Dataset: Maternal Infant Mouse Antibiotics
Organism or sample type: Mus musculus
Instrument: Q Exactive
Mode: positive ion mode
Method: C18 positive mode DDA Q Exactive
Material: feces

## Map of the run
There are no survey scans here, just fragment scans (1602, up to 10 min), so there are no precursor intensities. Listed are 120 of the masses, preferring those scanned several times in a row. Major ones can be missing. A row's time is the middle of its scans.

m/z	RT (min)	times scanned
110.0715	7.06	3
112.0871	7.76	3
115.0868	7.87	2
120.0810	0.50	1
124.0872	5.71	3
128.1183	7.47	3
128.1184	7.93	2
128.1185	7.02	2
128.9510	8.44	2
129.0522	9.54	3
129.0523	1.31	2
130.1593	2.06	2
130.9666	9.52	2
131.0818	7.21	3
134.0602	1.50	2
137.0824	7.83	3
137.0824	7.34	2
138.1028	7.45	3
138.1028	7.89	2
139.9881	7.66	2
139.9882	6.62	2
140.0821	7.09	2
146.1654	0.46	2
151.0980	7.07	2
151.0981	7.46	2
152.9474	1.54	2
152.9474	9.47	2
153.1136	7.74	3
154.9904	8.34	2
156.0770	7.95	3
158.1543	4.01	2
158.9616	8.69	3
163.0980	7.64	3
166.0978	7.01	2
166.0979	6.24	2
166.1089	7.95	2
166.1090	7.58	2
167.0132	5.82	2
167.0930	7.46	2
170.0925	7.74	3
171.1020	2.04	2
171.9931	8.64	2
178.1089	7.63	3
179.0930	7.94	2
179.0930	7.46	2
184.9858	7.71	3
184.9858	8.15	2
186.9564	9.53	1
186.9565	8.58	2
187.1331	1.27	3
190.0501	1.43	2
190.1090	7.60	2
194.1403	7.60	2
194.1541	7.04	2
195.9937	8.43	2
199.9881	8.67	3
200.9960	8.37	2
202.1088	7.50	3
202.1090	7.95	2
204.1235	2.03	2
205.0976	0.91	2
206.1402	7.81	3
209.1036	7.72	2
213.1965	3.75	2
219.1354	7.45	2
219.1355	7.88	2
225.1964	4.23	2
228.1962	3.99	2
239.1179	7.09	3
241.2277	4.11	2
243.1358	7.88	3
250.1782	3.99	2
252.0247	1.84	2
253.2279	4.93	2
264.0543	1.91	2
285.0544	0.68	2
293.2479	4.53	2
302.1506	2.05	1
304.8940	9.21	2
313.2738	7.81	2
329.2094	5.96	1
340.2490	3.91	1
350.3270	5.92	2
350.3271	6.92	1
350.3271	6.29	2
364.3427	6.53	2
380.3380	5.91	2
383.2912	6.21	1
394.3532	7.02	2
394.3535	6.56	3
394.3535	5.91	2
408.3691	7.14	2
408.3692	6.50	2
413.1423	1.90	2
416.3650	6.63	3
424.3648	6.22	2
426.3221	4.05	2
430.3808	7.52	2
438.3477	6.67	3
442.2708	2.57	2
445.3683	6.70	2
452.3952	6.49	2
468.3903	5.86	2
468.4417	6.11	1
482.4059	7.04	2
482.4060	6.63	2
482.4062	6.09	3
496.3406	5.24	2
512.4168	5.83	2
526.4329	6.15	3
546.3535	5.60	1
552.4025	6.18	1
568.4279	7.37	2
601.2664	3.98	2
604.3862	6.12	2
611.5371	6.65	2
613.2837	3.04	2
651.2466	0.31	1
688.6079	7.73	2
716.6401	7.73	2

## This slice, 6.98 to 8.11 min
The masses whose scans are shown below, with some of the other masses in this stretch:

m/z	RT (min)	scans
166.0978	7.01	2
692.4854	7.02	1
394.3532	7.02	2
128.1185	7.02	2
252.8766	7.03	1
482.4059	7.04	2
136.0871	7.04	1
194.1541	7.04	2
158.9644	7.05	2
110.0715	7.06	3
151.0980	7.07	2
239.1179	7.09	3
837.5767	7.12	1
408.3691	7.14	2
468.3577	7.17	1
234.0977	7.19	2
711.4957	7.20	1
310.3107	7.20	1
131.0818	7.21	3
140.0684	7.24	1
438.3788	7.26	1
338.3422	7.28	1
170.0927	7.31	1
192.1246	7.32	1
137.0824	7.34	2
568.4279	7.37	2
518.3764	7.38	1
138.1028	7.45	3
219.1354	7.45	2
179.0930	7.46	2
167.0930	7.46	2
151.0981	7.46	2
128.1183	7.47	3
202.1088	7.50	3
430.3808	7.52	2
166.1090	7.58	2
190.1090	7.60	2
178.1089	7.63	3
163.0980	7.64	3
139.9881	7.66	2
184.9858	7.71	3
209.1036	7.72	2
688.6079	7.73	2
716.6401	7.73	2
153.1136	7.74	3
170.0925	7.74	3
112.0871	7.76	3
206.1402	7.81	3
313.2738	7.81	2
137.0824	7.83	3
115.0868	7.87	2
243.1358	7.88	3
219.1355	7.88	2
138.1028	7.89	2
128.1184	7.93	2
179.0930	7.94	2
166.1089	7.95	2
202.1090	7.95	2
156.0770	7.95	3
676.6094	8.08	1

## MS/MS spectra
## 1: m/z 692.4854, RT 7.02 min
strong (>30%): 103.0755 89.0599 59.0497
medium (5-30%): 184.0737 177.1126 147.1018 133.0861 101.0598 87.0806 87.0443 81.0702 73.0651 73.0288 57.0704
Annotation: By mass alone: 133.0861 C6H13O3+, 103.0755 C5H11O2+, 89.0599 C4H9O2+, 87.0443 C4H7O2+, 59.0497 C3H7O+. Ranked ion formulas (unconfirmed): C38H66N3O8+, score 0.42; C36H71NO9P+, score 0.16.

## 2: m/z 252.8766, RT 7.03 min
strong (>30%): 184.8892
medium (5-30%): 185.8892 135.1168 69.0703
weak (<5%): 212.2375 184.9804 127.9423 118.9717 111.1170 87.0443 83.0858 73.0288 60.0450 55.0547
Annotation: No annotation.

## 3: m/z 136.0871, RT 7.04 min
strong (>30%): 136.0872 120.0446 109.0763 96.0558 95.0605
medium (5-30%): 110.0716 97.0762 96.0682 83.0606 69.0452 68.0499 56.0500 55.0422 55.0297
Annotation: Precursor loses HCN to 109.0763. Ion formula probably C7H10N3+. Confidence 0.82.

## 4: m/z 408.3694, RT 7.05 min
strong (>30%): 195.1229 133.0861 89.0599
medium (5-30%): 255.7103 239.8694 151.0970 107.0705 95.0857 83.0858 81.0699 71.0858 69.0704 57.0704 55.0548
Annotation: Assigned ions: 195.1229 C8H19O5+, 83.0858 C6H11+, 57.0704 C4H9+. [M+NH4]+ of C22H46O5; a weak lead is 2-[2-[2-(2-tetradecoxyethoxy)ethoxy]ethoxy]ethanol, CCCCCCCCCCCCCCOCCOCCOCCOCCO or something close to it. Confidence 0.62. Likely class: Organooxygen compounds.

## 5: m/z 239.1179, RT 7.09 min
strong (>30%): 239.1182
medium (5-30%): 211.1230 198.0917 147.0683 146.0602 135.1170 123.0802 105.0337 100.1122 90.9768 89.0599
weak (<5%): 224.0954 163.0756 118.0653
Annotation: Precursor loses CO to 211.1230. C15H15N2O+; most likely C15H14N2O as [M+H]+. No structure assigned. A better scan would help confirm this. Confidence 0.77.

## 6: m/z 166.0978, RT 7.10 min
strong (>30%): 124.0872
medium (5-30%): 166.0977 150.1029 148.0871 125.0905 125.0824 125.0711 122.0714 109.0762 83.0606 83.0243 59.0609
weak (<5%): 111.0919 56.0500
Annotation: Precursor loses C2H2O to 124.0872. Fragment formulas: 148.0871 C8H10N3+, 124.0872 C6H10N3+, 122.0714 C6H8N3+, 109.0762 C6H9N2+, 83.0606 C4H7N2+, 59.0609 C2H7N2+. C8H12N3O+; most likely C8H11N3O as [M+H]+. No structure assigned. Confidence 0.88.
Ranked candidates for C8H11N3O [M+H]+:
  N-(2,5-dimethylpyrimidin-4-yl)acetamide, CC(=O)Nc1nc(C)ncc1C (in silico): 9%
  CC(=O)Nc1cnc(C)nc1C (in silico): 4%
  CC(=O)Nc1nc(C)cnc1C (in silico): 4%
  none of these: 83%

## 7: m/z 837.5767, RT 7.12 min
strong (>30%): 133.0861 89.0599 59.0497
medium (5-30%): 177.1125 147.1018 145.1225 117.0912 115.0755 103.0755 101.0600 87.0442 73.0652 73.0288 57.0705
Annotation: By mass alone: 133.0861 C6H13O3+, 103.0755 C5H11O2+, 89.0599 C4H9O2+, 87.0442 C4H7O2+, 59.0497 C3H7O+.

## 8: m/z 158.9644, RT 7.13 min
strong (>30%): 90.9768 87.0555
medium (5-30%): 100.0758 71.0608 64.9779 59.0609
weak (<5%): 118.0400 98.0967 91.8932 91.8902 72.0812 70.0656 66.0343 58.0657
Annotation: Unknown.

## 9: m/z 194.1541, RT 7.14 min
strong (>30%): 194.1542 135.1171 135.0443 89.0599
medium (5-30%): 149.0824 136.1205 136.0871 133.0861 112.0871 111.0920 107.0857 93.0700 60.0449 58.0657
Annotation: C12H20NO+; most likely C12H19NO as [M+H]+. No structure assigned. A better scan would help confirm this. Confidence 0.83.

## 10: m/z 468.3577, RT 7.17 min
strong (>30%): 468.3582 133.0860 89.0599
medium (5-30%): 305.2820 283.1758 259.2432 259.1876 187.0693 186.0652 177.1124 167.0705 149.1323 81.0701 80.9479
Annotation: By mass alone: 149.1323 C11H17+, 133.0860 C6H13O3+, 89.0599 C4H9O2+, 81.0701 C6H9+.

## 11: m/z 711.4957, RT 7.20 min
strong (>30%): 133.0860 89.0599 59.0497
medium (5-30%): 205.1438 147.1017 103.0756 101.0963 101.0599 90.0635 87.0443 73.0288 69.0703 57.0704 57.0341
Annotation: Ion formula probably C38H73NaO8P+. Another ion of the same compound would help confirm this. Confidence 0.76.

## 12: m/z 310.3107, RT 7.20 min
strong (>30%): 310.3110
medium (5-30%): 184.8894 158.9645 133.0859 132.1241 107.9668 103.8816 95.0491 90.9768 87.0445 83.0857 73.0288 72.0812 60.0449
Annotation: Ion formula probably C20H40NO+. A better scan would help confirm this.

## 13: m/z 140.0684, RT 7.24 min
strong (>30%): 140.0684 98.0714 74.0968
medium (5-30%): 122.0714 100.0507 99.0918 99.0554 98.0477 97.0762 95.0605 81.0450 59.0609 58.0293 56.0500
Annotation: Composition C5H11NNaO2+; not identified further. Another ion of the same compound would help confirm this.

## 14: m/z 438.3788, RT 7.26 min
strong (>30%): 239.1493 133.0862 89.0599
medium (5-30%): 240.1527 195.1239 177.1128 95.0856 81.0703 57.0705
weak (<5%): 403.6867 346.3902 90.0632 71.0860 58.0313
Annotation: C23H52NO6+; most likely C23H48O6 as [M+NH4]+. No structure assigned. Confidence 0.89. Likely class: Organooxygen compounds.
Ranked candidates for C23H48O6 [M+NH4]+:
  2-[2-[2-[2-(2-tridecoxyethoxy)ethoxy]ethoxy]ethoxy]ethanol, CCCCCCCCCCCCCOCCOCCOCCOCCOCCO: 13%
  CCCCCCCCCCCC(C)OCCOCCOCCOCCOCCO (in silico): 8%
  CCCCCCCC(CCCCC)OCCOCCOCCOCCOCCO: 3%
  none of these: 76%

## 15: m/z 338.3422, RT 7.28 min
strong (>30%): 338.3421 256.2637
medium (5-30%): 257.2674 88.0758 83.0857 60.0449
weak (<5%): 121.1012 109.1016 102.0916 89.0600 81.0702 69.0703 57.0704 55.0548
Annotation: Likely N-cyclohexylhexadecanamide, CCCCCCCCCCCCCCCC(=O)NC1CCCCC1 or a close isomer (C22H43NO, [M+H]+). Confidence 0.73. Likely class: Fatty Acyls.

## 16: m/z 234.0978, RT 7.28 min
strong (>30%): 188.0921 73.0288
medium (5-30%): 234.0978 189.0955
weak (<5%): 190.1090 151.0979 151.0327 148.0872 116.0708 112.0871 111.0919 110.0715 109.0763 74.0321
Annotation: Precursor loses CH2O2 to 188.0921. C9H16NO6+; most likely C9H15NO6 as [M+H]+. No structure assigned. Confidence 0.81. Likely class: Carboxylic acids and derivatives. A better scan would help confirm this.
Ranked candidates for C9H15NO6 [M+H]+:
  2-[bis(2-formyloxyethyl)amino]ethyl formate, O=COCCN(CCOC=O)CCOC=O: 41%
  3-[bis(2-formyloxyethyl)amino]propanoic acid, O=COCCN(CCOC=O)CCC(=O)O: 4%
  none of these: 55%

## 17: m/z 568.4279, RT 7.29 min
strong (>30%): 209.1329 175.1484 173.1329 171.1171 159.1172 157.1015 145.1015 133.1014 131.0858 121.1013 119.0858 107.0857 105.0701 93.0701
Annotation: By mass alone: 157.1015 C12H13+, 145.1015 C11H13+, 133.1014 C10H13+, 119.0858 C9H11+, 107.0857 C8H11+.

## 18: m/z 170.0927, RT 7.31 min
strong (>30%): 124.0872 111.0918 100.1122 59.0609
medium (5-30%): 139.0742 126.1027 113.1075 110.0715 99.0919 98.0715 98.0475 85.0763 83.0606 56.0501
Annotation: Precursor loses CH2O2 to 124.0872, C2H4O2 to 110.0715. Assigned ions: 124.0872 C6H10N3+, 111.0918 C6H11N2+, 59.0609 C2H7N2+. C7H12N3O2+; most likely C7H11N3O2 as [M+H]+. No structure assigned. Confidence 0.78.
Ranked candidates:
  1-Methyl-L-histidine, Cn1cnc(CC(N)C(=O)O)c1 as [M+H]+: 6%
  3-methylhistidine, C[n+]1c[nH]cc1CC(N)C(=O)O as [M+H]+: 6%
  2-(1H-imidazol-5-ylmethylamino)propanoic acid, CC(NCc1cnc[nH]1)C(=O)O as [M+H]+: 4%
  none of these: 84%

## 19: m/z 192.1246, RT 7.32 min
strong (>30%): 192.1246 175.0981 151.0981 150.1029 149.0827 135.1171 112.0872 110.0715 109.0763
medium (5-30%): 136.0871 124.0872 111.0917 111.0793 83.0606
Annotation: Precursor loses NH3 to 175.0981. Ion formula probably C9H14N5+. Confidence 0.88.

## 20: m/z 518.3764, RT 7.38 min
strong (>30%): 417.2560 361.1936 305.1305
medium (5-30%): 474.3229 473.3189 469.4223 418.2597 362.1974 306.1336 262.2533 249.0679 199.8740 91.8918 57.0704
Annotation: Precursor loses C2H7N to 473.3189. By mass alone: 57.0704 C4H9+. Ranked ion formulas (unconfirmed): C31H53NO3P+, score 0.17.

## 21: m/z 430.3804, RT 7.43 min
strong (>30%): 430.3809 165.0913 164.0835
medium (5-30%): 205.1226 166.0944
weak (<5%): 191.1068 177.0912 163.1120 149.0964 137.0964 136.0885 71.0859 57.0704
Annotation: By mass alone: 165.0913 C10H13O2+. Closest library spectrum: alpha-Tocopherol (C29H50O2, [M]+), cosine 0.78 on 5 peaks; too weak to name it.

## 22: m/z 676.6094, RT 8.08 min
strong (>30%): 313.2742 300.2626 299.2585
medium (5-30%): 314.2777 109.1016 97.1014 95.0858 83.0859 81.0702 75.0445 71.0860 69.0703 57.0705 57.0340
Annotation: By mass alone: 95.0858 C7H11+, 83.0859 C6H11+, 75.0445 C3H7O2+, 71.0860 C5H11+, 69.0703 C5H9+.

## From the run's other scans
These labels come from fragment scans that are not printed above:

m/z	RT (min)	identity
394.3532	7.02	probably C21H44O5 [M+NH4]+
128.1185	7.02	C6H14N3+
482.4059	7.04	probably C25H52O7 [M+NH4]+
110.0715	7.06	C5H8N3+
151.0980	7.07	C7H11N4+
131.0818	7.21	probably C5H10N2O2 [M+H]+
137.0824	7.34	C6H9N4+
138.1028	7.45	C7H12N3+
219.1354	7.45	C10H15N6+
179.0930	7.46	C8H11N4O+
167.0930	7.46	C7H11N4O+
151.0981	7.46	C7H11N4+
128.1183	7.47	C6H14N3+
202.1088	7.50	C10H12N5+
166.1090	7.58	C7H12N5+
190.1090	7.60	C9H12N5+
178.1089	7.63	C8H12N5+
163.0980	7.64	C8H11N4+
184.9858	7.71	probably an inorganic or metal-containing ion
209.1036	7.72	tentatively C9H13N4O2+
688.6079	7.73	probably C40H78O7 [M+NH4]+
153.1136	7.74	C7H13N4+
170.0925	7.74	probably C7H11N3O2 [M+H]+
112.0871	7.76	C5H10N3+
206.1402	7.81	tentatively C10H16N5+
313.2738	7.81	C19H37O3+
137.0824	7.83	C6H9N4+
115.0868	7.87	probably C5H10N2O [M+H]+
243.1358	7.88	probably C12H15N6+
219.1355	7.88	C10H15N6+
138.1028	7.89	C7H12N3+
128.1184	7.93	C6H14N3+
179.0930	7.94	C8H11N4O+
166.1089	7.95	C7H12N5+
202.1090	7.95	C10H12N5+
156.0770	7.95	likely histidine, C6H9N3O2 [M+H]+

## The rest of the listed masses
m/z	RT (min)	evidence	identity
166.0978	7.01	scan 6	probably C8H11N3O [M+H]+
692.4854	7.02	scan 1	unknown
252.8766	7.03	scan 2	unknown
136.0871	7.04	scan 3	tentatively C7H10N3+
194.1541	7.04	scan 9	probably C12H19NO [M+H]+
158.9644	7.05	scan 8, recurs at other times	unknown (perhaps background, or a peak's tail)
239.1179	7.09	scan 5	probably C15H14N2O [M+H]+
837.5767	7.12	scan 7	unknown
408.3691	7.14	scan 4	tentatively 2-[2-[2-(2-tetradecoxyethoxy)ethoxy]ethoxy]ethanol or an isomer, C22H46O5 [M+NH4]+, usually a lab contaminant
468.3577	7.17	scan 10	unknown
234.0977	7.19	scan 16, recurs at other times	probably C9H15NO6 [M+H]+ (perhaps background, or a peak's tail)
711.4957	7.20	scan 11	tentatively C38H73NaO8P+
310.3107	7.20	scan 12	tentatively C20H40NO+
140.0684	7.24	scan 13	probably C5H11NNaO2+
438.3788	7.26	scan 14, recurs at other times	probably C23H48O6 [M+NH4]+ (perhaps background, or a peak's tail)
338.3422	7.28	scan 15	likely N-cyclohexylhexadecanamide or an isomer, C22H43NO [M+H]+, usually a lab contaminant
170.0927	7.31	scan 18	probably C7H11N3O2 [M+H]+
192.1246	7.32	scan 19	tentatively C9H14N5+
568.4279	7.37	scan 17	unknown
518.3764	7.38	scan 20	unknown
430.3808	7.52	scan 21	unknown
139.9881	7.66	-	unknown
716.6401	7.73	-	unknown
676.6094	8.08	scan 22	unknown